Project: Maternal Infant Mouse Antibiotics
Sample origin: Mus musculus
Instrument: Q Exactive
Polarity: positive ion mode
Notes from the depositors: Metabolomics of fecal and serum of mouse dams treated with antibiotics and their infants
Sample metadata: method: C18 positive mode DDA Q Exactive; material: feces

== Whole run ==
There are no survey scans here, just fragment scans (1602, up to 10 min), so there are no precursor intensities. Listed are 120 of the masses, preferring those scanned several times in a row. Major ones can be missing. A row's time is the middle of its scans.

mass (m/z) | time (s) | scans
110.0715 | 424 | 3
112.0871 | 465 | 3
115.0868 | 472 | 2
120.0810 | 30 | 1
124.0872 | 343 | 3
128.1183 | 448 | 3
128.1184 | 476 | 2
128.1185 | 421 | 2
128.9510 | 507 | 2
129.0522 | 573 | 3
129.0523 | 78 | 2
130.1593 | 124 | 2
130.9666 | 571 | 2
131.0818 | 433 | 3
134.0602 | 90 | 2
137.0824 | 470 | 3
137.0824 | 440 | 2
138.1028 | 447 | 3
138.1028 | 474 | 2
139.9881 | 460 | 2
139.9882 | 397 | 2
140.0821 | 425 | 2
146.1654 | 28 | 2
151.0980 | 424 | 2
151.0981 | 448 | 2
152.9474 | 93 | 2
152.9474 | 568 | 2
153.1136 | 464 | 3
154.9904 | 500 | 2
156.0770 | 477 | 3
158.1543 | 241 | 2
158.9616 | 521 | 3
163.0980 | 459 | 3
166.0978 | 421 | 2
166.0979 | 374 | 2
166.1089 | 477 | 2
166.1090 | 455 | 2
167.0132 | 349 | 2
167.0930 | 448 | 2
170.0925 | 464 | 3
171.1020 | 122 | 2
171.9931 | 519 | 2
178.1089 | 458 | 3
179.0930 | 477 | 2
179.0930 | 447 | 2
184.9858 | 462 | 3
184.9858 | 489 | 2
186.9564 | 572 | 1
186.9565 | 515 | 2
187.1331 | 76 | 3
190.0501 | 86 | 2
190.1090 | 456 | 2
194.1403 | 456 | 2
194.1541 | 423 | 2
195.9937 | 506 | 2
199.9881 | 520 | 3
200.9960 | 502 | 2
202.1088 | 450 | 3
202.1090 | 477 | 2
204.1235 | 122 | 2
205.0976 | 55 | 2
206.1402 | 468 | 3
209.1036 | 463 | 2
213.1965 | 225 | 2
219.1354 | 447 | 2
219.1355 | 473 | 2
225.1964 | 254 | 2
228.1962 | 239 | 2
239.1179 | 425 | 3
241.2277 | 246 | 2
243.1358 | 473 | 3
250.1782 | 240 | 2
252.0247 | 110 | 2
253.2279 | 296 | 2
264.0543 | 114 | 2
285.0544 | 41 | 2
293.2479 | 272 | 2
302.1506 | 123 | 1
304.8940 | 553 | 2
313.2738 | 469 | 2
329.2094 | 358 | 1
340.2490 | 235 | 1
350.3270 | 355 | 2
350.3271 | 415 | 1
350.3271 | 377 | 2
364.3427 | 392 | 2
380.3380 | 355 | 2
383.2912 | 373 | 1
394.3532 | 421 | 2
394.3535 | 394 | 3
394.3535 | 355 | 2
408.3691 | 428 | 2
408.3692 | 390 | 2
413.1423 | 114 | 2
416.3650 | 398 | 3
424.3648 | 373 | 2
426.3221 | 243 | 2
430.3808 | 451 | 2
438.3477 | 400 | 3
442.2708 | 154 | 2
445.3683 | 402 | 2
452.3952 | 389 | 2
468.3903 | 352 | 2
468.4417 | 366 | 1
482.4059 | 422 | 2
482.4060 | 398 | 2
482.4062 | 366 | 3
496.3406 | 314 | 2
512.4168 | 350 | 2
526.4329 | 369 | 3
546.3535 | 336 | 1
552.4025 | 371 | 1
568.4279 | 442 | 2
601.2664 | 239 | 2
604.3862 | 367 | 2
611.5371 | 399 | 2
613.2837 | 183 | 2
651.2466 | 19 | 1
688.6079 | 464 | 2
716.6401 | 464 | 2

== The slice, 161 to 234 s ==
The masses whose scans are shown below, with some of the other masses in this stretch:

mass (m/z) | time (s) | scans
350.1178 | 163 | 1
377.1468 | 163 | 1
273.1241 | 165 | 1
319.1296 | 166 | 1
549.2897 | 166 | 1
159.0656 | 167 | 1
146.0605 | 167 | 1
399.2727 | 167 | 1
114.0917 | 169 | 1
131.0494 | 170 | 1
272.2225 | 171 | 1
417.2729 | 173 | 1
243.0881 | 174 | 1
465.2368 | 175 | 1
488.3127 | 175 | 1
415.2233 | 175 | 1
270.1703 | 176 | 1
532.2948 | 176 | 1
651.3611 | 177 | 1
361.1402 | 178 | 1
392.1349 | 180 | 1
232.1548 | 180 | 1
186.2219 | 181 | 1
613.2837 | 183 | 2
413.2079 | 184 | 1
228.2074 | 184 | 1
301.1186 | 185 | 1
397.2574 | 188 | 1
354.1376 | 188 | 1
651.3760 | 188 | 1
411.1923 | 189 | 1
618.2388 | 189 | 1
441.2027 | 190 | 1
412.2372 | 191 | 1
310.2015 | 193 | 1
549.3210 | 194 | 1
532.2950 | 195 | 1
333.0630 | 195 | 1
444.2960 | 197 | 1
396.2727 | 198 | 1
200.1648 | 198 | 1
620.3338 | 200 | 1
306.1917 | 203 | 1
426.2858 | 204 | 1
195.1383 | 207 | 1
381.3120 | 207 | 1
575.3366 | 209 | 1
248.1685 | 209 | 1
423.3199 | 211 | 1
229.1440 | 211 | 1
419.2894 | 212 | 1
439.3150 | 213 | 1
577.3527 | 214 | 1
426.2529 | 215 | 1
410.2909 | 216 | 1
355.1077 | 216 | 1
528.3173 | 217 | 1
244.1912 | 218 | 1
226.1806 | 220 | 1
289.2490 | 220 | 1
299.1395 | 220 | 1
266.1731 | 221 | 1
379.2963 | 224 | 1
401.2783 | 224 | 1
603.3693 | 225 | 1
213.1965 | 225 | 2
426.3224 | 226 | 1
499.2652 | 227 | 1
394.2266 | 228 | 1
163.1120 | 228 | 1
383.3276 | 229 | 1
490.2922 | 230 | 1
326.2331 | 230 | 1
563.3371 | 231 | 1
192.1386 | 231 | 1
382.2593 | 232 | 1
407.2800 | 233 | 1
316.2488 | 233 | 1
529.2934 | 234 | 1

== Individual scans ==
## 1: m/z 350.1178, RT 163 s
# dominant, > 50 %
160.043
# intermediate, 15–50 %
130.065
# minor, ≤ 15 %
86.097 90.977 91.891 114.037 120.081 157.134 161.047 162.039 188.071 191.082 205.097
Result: Ion C16H20N3O4S+, likely [M+H]+ of C16H19N3O4S; structure open. Confidence 0.96.
Assigned peaks:
  114.037 C5H8NS+
  120.081 C8H10N+
  130.065 C9H8N+
  160.043 C6H10NO2S+
  191.082 C10H11N2O2+

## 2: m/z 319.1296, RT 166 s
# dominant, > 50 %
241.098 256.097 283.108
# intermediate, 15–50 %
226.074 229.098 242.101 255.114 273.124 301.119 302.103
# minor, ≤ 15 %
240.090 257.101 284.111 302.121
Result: Ion C16H19N2O5+, likely [M+H]+ of C16H18N2O5; structure open. Confidence 0.97.
Chance of each structure for C16H18N2O5 [M+H]+:
  C=CC1=C(C)C(=O)NC1(O)C=C1NC(=O)C(CCC(=O)O)=C1C: 0.19
  C=CC1=C(C)C(=O)NC1=CC1(O)NC(=O)C(CCC(=O)O)=C1C: 0.08
  C=CC1=C(C)C(O)(C=C2NC(=O)C(CCC(=O)O)=C2C)NC1=O: 0.06
  none of these: 0.67
Assigned peaks:
  226.074 C13H10N2O2+•
  229.098 C13H13N2O2+ loss of C3H6O3
  241.098 C14H13N2O2+ loss of C2H6O3
  255.114 C15H15N2O2+ loss of CH2O2 + H2O
  256.097 C15H14NO3+ loss of CH5NO2
  273.124 C15H17N2O3+ loss of CH2O2
  283.108 C16H15N2O3+ loss of 2 H2O
  301.119 C16H17N2O4+ loss of H2O
  302.103 C16H16NO5+ loss of NH3

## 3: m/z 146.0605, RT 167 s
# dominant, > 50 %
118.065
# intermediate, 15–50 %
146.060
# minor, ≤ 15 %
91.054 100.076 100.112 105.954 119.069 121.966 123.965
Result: Ion formula C9H8NO+; adduct and structure open. Confidence 1.00. Class: Indoles and derivatives.
Assigned peaks:
  91.054 C7H7+ loss of C2HNO
  118.065 C8H8N+ loss of CO
  146.060 C9H8NO+ precursor

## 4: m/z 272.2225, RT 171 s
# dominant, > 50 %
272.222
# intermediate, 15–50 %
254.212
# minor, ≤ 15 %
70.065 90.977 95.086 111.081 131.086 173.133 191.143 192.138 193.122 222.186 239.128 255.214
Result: Ion formula probably C15H30NO3+. Confidence 0.73.
Assigned peaks:
  70.065 C4H8N+
  95.086 C7H11+
  111.081 C7H11O+
  131.086 C10H11+
  173.133 C13H17+
  191.143 C13H19O+
  192.138 C12H18NO+
  222.186 C14H24NO+
  254.212 C15H28NO2+ loss of H2O
  272.222 C15H30NO3+ precursor

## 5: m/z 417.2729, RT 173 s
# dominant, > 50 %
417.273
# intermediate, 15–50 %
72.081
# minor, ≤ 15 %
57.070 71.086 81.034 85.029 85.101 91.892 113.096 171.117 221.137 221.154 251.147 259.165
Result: Ion C22H38N2NaO4+, likely [M+Na]+ of C22H38N2O4; structure open. Another ion of the same compound would help confirm this. Confidence 0.77.
Assigned peaks:
  57.070 C4H9+
  71.086 C5H11+
  72.081 C4H10N+
  81.034 C5H5O+
  85.029 C4H5O2+
  85.101 C6H13+
  113.096 C7H13O+
  171.117 C13H15+
  221.154 C14H21O2+
  259.165 C12H23N2O4+
  417.273 C22H38N2NaO4+ precursor

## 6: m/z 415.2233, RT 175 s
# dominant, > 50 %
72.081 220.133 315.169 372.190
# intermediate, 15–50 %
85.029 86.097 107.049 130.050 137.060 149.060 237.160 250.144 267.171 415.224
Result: Ion C23H31N2O5+, likely [M+H]+ of C23H30N2O5; structure open. This scan alone may not settle the call. Confidence 0.90.
Chance of each structure for C23H30N2O5 [M+H]+:
  O=C(CCc1ccc(O)cc1)NCCCCCNC(=O)CCc1ccc(O)c(O)c1 (in silico): 0.18
  none of these: 0.82
Assigned peaks:
  72.081 C4H10N+
  85.029 C4H5O2+
  86.097 C5H12N+
  107.049 C7H7O+
  130.050 C5H8NO3+
  137.060 C8H9O2+
  149.060 C9H9O2+
  220.133 C13H18NO2+
  237.160 C13H21N2O2+
  250.144 C14H20NO3+
  267.171 C14H23N2O3+
  415.224 C23H31N2O5+ precursor

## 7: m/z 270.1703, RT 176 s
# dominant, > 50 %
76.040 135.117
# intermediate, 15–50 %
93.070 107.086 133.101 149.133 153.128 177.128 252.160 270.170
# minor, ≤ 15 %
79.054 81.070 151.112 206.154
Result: Ion C14H24NO4+, likely [M+H]+ of C14H23NO4; structure open. Confidence 0.71.
Chance of each structure for C14H23NO4 [M+H]+:
  CCCCCC1C(=O)CCC1CC(=O)NCC(=O)O (in silico): 0.12
  none of these: 0.88
Assigned peaks:
  76.040 C2H6NO2+
  79.054 C6H7+
  81.070 C6H9+
  93.070 C7H9+
  107.086 C8H11+
  133.101 C10H13+
  135.117 C10H15+
  149.133 C11H17+
  151.112 C10H15O+
  153.128 C10H17O+
  177.128 C12H17O+ loss of C2H7NO3
  206.154 C13H20NO+ loss of CH2O2 + H2O
  252.160 C14H22NO3+ loss of H2O
  270.170 C14H24NO4+ precursor

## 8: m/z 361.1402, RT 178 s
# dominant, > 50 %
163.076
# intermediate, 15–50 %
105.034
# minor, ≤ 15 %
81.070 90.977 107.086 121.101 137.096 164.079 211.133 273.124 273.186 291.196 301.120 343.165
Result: Ion C18H21N2O6+, likely [M+H]+ of C18H20N2O6; structure open. This scan alone may not settle the call. Confidence 0.75.
Assigned peaks:
  81.070 C6H9+
  105.034 C7H5O+
  137.096 C9H13O+
  163.076 C10H11O2+
  273.124 C15H17N2O3+ loss of C3H4O3

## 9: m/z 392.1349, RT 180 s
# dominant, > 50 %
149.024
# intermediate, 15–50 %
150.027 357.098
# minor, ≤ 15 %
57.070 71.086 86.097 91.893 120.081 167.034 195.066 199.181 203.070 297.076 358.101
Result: Ion C19H22NO8+, likely [M+NH4]+ of C19H18O8; structure open. Confidence 0.95.
Assigned peaks:
  57.070 C4H9+
  71.086 C5H11+
  149.024 C8H5O3+
  167.034 C8H7O4+
  297.076 C17H13O5+
  357.098 C19H17O7+ loss of H2O + NH3

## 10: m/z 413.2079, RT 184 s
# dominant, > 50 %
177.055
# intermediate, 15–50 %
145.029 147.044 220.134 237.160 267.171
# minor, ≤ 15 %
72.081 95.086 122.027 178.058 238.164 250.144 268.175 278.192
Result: Ion C23H29N2O5+, likely [M+H]+ of C23H28N2O5; structure open. Confidence 0.95.
Chance of each structure for C23H28N2O5 [M+H]+:
  COc1cc(C=CC(=O)NCCCCNC(=O)CCc2ccc(O)cc2)ccc1O (in silico): 0.16
  none of these: 0.84
Assigned peaks:
  72.081 C4H10N+
  95.086 C7H11+
  145.029 C9H5O2+
  147.044 C9H7O2+
  177.055 C10H9O3+
  220.134 C13H18NO2+
  237.160 C13H21N2O2+
  250.144 C14H20NO3+
  267.171 C14H23N2O3+
  278.192 C20H24N+

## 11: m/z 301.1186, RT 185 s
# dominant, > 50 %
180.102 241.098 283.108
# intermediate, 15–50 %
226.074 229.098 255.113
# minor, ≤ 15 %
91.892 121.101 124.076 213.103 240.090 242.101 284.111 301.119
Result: Ion C16H17N2O4+, likely [M+H]+ of C16H16N2O4; structure open. Confidence 0.87.
Assigned peaks:
  121.101 C9H13+
  124.076 C7H10NO+
  180.102 C10H14NO2+
  213.103 C13H13N2O+ loss of C3H4O3
  226.074 C13H10N2O2+•
  229.098 C13H13N2O2+ loss of C3H4O2
  241.098 C14H13N2O2+ loss of C2H4O2
  255.113 C15H15N2O2+ loss of CH2O2
  283.108 C16H15N2O3+ loss of H2O
  301.119 C16H17N2O4+ precursor

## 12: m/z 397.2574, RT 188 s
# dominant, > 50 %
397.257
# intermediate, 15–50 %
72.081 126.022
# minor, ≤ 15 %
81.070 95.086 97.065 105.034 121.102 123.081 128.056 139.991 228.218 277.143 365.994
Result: Ion formula probably C20H38NaO6+. Another ion of the same compound would help confirm this.

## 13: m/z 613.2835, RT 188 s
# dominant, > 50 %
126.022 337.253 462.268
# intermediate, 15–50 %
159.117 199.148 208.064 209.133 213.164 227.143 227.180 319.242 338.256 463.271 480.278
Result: Tentatively 3-Sulfocholyltaurine, CC(CCC(=O)NCCS(=O)(=O)O)C1CCC2C3C(O)CC4CC(OS(=O)(=O)O)CCC4(C)C3CC(O)C12C or a related isomer (C26H45NO10S2, [M+NH4]+). Confidence 0.52. Class: Steroids and steroid derivatives.
Chance of each structure for C26H45NO10S2 [M+NH4]+:
  3-Sulfocholyltaurine, CC(CCC(=O)NCCS(=O)(=O)O)C1CCC2C3C(O)CC4CC(OS(=O)(=O)O)CCC4(C)C3CC(O)C12C: 0.36
  CC(CCC(=O)NCCS(=O)(=O)O)C1CCC2C3C(OS(=O)(=O)O)CC4CC(O)CCC4(C)C3CC(O)C12C: 0.10
  none of these: 0.54
Assigned peaks:
  126.022 C2H8NO3S+
  159.117 C12H15+
  199.148 C15H19+
  208.064 C7H14NO4S+
  213.164 C16H21+
  227.143 C16H19O+
  227.180 C17H23+

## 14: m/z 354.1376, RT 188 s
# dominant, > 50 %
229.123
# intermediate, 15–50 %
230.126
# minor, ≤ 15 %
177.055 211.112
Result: Ion formula probably C17H24NO5S+. Confidence 0.57.
Assigned peaks:
  211.112 C15H15O+
  229.123 C15H17O2+

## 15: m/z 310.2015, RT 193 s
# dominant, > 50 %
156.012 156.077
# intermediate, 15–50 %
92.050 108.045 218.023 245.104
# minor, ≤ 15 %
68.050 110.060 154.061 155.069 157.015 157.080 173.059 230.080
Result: Ion formula C17H28NO4+; adduct and structure open. This scan alone may not settle the call.

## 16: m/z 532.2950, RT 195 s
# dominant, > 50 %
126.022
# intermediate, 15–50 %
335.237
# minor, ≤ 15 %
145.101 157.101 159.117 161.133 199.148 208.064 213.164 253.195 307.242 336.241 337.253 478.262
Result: Ion C26H46NO8S+, likely [M+H]+ of C26H45NO8S; structure open. Confidence 0.94.
Chance of each structure for C26H45NO8S [M+H]+:
  CC(CC(O)C(=O)NCCS(=O)(=O)O)C1CC(O)C2C3C(O)CC4CC(O)CCC4(C)C3CCC12C: 0.09
  CC(CC(O)C(=O)NCCS(=O)(=O)O)C1CCC2C3C(O)C(O)C4CC(O)CCC4(C)C3CCC12C (in silico): 0.08
  none of these: 0.83
Assigned peaks:
  126.022 C2H8NO3S+
  145.101 C11H13+
  157.101 C12H13+
  159.117 C12H15+
  161.133 C12H17+
  199.148 C15H19+
  208.064 C7H14NO4S+
  213.164 C16H21+
  253.195 C19H25+
  307.242 C23H31+
  335.237 C24H31O+
  337.253 C24H33O+
  478.262 C26H40NO5S+ loss of 3 H2O

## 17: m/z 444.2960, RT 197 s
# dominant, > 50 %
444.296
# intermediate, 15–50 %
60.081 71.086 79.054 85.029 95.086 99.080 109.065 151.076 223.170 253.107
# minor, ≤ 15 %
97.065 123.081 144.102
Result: Ion C23H42NO7+, likely [M+H]+ of C23H41NO7; structure open. Confidence 0.79. Class: Fatty Acyls.
Assigned peaks:
  60.081 C3H10N+
  71.086 C5H11+
  79.054 C6H7+
  85.029 C4H5O2+
  95.086 C7H11+
  97.065 C6H9O+
  99.080 C6H11O+
  109.065 C7H9O+
  123.081 C8H11O+
  144.102 C7H14NO2+
  151.076 C9H11O2+
  223.170 C14H23O2+
  444.296 C23H42NO7+ precursor

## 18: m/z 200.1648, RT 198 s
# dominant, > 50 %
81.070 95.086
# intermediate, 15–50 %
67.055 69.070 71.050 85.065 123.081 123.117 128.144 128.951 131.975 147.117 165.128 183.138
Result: Ion formula C11H22NO2+; adduct and structure open. Confidence 0.96.
Assigned peaks:
  67.055 C5H7+
  69.070 C5H9+
  71.050 C4H7O+
  81.070 C6H9+
  85.065 C5H9O+
  95.086 C7H11+
  123.081 C8H11O+
  123.117 C9H15+ loss of C2H7NO2
  147.117 C11H15+ loss of 2 H2O + NH3
  165.128 C11H17O+ loss of H2O + NH3
  183.138 C11H19O2+ loss of NH3

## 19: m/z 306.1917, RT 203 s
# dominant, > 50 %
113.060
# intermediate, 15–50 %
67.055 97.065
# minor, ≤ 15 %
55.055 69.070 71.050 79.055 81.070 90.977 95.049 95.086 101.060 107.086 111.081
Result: Ion C14H28NO6+, likely [M+NH4]+ of C14H24O6; structure open. Confidence 0.92.
Assigned peaks:
  55.055 C4H7+
  67.055 C5H7+
  69.070 C5H9+
  71.050 C4H7O+
  79.055 C6H7+
  81.070 C6H9+
  95.049 C6H7O+
  95.086 C7H11+
  97.065 C6H9O+
  101.060 C5H9O2+
  107.086 C8H11+
  111.081 C7H11O+
  113.060 C6H9O2+

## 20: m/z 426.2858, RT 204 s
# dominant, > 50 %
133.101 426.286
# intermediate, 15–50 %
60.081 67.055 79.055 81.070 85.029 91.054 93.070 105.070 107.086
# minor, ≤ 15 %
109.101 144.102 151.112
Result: CAR 16:3;O2, C23H39NO6, [M+H]+; acylcarnitine by its class-specific fragments. Only the carbons, unsaturation and extra oxygens of the chain are known.
Assigned peaks:
  60.081 C3H10N+
  67.055 C5H7+
  79.055 C6H7+
  81.070 C6H9+
  85.029 C4H5O2+
  91.054 C7H7+
  93.070 C7H9+
  105.070 C8H9+
  107.086 C8H11+
  109.101 C8H13+
  133.101 C10H13+
  144.102 C7H14NO2+
  151.112 C10H15O+
  426.286 C23H40NO6+ precursor

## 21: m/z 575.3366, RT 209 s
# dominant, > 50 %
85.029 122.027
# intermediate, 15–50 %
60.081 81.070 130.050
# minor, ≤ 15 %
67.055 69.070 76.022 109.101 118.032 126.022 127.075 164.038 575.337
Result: Small ions: 130.050 C5H8NO3+, 127.075 C7H11O2+, 109.101 C8H13+, 85.029 C4H5O2+, 81.070 C6H9+, 69.070 C5H9+, 67.055 C5H7+, 60.081 C3H10N+. Possible markers: 85.029 (the acylcarnitine marker). Tentative formulas, best first: C28H51N2O8S+, score 0.10.

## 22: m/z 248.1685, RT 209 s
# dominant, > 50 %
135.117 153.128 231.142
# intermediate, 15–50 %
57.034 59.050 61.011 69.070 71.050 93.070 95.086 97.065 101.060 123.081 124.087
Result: Ion formula C12H26NO2S+; adduct and structure open. Confidence 0.98.
Assigned peaks:
  57.034 C3H5O+
  59.050 C3H7O+
  61.011 C2H5S+
  69.070 C5H9+
  71.050 C4H7O+
  93.070 C7H9+
  95.086 C7H11+
  97.065 C6H9O+
  101.060 C5H9O2+
  123.081 C8H11O+
  135.117 C10H15+
  153.128 C10H17O+
  231.142 C12H23O2S+ loss of NH3

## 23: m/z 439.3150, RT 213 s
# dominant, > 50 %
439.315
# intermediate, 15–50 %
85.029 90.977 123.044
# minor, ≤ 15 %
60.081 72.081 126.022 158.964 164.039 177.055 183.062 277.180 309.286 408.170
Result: Small ions: 123.044 C7H7O2+, 85.029 C4H5O2+, 72.081 C4H10N+, 60.081 C3H10N+. Possible markers: 85.029 (the acylcarnitine marker).

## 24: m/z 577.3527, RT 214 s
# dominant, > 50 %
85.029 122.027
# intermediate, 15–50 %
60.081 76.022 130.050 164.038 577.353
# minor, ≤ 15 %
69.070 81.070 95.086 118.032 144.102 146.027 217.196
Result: Small ions: 144.102 C7H14NO2+, 130.050 C5H8NO3+, 95.086 C7H11+, 85.029 C4H5O2+, 81.070 C6H9+, 69.070 C5H9+, 60.081 C3H10N+. Possible markers: 85.029 (the acylcarnitine marker).

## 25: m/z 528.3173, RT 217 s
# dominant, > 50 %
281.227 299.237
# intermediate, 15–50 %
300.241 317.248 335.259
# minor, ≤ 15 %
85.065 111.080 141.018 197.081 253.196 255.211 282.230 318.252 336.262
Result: Ion C27H46NO9+, likely [M+NH4]+ of C27H42O9; structure open. Confidence 0.94. Class: Steroids and steroid derivatives.
Assigned peaks:
  85.065 C5H9O+
  111.080 C7H11O+
  141.018 C6H5O4+
  197.081 C10H13O4+
  253.196 C19H25+
  255.211 C19H27+
  281.227 C21H29+
  299.237 C21H31O+
  317.248 C21H33O2+
  335.259 C21H35O3+

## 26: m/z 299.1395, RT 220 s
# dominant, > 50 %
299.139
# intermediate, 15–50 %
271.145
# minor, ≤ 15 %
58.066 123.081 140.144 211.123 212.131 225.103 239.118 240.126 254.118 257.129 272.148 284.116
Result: Ion C17H19N2O3+, likely [M+H]+ of C17H18N2O3; structure open. Confidence 0.82.
Assigned peaks:
  58.066 C3H8N+
  123.081 C8H11O+
  211.123 C14H15N2+ loss of C3H4O3
  212.131 C14H16N2+•
  225.103 C14H13N2O+ loss of C3H6O2
  239.118 C15H15N2O+ loss of C2H4O2
  240.126 C15H16N2O+•
  254.118 C16H16NO2+ loss of CH3NO
  257.129 C15H17N2O2+ loss of C2H2O
  271.145 C16H19N2O2+ loss of CO
  284.116 C16H16N2O3+•
  299.139 C17H19N2O3+ precursor

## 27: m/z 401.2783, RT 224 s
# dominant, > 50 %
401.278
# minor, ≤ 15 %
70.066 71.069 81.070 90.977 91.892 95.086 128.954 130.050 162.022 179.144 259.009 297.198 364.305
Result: Ion formula C22H38N2NaO3+; adduct and structure open. Another ion of the same compound would help confirm this.

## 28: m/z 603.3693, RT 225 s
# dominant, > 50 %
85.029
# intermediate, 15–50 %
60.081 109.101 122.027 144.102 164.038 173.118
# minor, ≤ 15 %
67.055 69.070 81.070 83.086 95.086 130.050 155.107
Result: Small ions: 173.118 C9H17O3+, 155.107 C9H15O2+, 144.102 C7H14NO2+, 130.050 C5H8NO3+, 109.101 C8H13+, 95.086 C7H11+, 85.029 C4H5O2+, 83.086 C6H11+, 81.070 C6H9+, 69.070 C5H9+, 67.055 C5H7+, 60.081 C3H10N+. Possible markers: 85.029 (the acylcarnitine marker). Tentative formulas, best first: C30H55N2O8S+, score 0.09.

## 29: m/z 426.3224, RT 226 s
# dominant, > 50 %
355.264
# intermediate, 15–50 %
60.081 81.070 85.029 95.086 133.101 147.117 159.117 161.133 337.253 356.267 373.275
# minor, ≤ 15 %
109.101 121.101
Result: Ion C24H44NO5+, likely [M+NH4]+ of C24H40O5; structure open. Confidence 0.98.
Chance of each structure for C24H40O5 [M+NH4]+:
  CC(CCC(=O)O)C1CCC2C3CCC4CCC(O)C(O)(O)C4(C)C3CCC12C: 0.08
  Muricholic acid, CC(CCC(=O)O)C1CCC2C3C(O)C(O)C4CC(O)CCC4(C)C3CCC12C: 0.04
  3beta,5alpha,6beta-Trihydroxycholan-24-oic Acid, CC(CCC(=O)O)C1CCC2C3CC(O)C4(O)CC(O)CCC4(C)C3CCC12C: 0.04
  none of these: 0.84
Assigned peaks:
  81.070 C6H9+
  85.029 C4H5O2+
  95.086 C7H11+
  109.101 C8H13+
  121.101 C9H13+
  133.101 C10H13+
  147.117 C11H15+
  159.117 C12H15+
  161.133 C12H17+
  337.253 C24H33O+
  355.264 C24H35O2+
  373.275 C24H37O3+ loss of 2 H2O + NH3

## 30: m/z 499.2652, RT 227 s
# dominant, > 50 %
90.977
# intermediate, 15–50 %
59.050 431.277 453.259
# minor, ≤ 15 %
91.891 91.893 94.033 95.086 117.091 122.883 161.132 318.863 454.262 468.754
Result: Mass differences fit CH2O2 to 453.259. Small ions: 161.132 C12H17+, 117.091 C6H13O2+, 95.086 C7H11+, 59.050 C3H7O+.

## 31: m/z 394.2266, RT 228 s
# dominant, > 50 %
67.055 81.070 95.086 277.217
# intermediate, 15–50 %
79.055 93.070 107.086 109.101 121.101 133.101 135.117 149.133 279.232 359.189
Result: Ion C18H36NO6S+, likely [M+NH4]+ of C18H32O6S; structure open. Confidence 0.91. Class: Fatty Acyls.
Assigned peaks:
  67.055 C5H7+
  79.055 C6H7+
  81.070 C6H9+
  93.070 C7H9+
  95.086 C7H11+
  107.086 C8H11+
  109.101 C8H13+
  121.101 C9H13+
  133.101 C10H13+
  135.117 C10H15+
  149.133 C11H17+
  359.189 C18H31O5S+ loss of H2O + NH3

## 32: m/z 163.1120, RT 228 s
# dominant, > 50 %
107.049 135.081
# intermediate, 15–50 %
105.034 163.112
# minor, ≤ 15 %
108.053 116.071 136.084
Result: Ion formula C11H15O+; adduct and structure open. Confidence 1.00.
Chance of each structure for C11H16O2 [M+H-H2O]+:
  1-(4-ethoxyphenyl)propan-1-ol, CCOc1ccc(C(O)CC)cc1: 0.18
  none of these: 0.82
Assigned peaks:
  105.034 C7H5O+ loss of C4H10
  107.049 C7H7O+ loss of C4H8
  135.081 C9H11O+ loss of C2H4
  163.112 C11H15O+ precursor

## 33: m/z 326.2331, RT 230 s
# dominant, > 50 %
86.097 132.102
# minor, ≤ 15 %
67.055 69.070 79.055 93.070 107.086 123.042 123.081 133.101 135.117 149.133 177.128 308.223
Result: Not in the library, but it fragments like FA 10:1 amide of leucine offset by +42.0106 = +C2H2O. (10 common, 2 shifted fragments) Ion C18H32NO4+, neutral C18H31NO4. Treat the relationship as a lead only.
Assigned peaks:
  67.055 C5H7+
  69.070 C5H9+
  79.055 C6H7+
  86.097 C5H12N+
  93.070 C7H9+
  107.086 C8H11+
  123.081 C8H11O+
  132.102 C6H14NO2+
  135.117 C10H15+
  177.128 C12H17O+
  308.223 C18H30NO3+ loss of H2O

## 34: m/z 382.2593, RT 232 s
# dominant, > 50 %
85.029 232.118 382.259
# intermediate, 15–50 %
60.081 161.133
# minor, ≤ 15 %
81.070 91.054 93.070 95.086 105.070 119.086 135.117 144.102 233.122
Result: Fragments are those of a acylcarnitine. Mass fits CAR 14:3;O, C21H35NO5, as [M+H]+. Only the carbons, unsaturation and extra oxygens of the chain are known.
Assigned peaks:
  60.081 C3H10N+
  81.070 C6H9+
  85.029 C4H5O2+
  91.054 C7H7+
  93.070 C7H9+
  95.086 C7H11+
  105.070 C8H9+
  119.086 C9H11+
  135.117 C10H15+
  144.102 C7H14NO2+
  161.133 C12H17+
  232.118 C10H18NO5+
  382.259 C21H36NO5+ precursor

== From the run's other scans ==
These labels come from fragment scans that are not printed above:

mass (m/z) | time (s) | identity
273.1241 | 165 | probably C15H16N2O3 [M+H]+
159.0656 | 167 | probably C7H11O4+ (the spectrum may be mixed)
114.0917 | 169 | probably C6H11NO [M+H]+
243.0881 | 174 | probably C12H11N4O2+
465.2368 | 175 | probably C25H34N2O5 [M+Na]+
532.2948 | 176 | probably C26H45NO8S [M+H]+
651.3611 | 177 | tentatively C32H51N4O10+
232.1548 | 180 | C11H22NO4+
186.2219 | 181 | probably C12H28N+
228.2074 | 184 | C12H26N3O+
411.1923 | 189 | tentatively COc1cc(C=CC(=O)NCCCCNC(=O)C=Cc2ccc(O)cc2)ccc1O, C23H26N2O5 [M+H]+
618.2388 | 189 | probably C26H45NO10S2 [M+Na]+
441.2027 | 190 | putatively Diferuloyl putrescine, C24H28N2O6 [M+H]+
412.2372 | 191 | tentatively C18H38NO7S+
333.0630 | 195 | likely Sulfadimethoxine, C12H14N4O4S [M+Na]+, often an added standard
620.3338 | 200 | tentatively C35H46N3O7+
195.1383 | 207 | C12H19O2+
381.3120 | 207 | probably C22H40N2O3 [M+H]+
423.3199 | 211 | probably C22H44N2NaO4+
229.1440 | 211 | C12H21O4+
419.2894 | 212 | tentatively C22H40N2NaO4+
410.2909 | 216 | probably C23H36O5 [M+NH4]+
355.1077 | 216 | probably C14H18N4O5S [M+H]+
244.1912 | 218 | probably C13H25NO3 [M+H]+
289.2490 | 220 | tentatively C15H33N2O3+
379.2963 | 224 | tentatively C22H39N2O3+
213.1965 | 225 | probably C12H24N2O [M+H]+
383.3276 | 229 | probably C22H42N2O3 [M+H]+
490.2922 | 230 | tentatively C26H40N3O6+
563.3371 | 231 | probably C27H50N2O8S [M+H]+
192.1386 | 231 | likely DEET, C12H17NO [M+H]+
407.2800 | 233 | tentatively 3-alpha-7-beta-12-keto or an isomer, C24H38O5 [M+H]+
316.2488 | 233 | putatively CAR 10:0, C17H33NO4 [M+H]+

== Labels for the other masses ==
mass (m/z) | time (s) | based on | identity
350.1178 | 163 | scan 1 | probably C16H19N3O4S [M+H]+
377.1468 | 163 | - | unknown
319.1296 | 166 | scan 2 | probably C16H18N2O5 [M+H]+
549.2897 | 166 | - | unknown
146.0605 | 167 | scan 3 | C9H8NO+
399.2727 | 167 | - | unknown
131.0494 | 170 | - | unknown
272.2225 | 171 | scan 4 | tentatively C15H30NO3+
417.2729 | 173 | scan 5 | probably C22H38N2O4 [M+Na]+
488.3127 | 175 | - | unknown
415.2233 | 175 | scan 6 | probably C23H30N2O5 [M+H]+
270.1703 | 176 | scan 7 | probably C14H23NO4 [M+H]+
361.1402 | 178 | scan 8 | probably C18H20N2O6 [M+H]+
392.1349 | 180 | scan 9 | probably C19H18O8 [M+NH4]+
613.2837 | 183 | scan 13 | tentatively 3-Sulfocholyltaurine or an isomer, C26H45NO10S2 [M+NH4]+
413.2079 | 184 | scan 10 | probably C23H28N2O5 [M+H]+
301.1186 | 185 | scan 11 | probably C16H16N2O4 [M+H]+
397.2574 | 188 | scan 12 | tentatively C20H38NaO6+
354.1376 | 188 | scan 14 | tentatively C17H24NO5S+
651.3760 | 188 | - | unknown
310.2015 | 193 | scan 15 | probably C17H28NO4+
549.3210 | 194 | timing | probably [M+NH4]+ of the molecule that gives 532.2950 (C26H45NO8S)
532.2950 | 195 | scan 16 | probably C26H45NO8S [M+H]+
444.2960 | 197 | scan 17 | probably C23H41NO7 [M+H]+
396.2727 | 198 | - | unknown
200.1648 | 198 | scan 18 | C11H22NO2+
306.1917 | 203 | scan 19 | probably C14H24O6 [M+NH4]+
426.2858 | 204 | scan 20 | CAR 16:3;O2, C23H39NO6 [M+H]+
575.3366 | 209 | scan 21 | unknown
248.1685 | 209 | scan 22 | C12H26NO2S+
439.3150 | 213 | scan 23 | unknown
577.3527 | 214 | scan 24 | unknown
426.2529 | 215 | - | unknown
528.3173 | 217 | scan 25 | probably C27H42O9 [M+NH4]+
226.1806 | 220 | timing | probably [M+H-H2O]+ of the molecule that gives 244.1912 (C13H25NO3)
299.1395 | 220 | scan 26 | probably C17H18N2O3 [M+H]+
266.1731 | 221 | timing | probably [M+Na]+ of the molecule that gives 244.1912 (C13H25NO3)
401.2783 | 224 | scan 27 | probably C22H38N2NaO3+
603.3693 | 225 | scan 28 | unknown
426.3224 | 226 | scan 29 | probably C24H40O5 [M+NH4]+
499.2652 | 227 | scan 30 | unknown
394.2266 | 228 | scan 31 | probably C18H32O6S [M+NH4]+
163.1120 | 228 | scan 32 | C11H15O+
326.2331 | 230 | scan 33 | C18H32NO4+
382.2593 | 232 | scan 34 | CAR 14:3;O, C21H35NO5 [M+H]+
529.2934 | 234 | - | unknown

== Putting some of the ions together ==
- At 195 s, 2 masses probably come from one molecule, C26H45NO8S: 532.2950 [M+H]+ and 549.3210 [M+NH4]+.
- At 218 s, 3 masses probably come from one molecule, C13H25NO3: 244.1912 [M+H]+, 266.1731 [M+Na]+ and 226.1806 [M+H-H2O]+.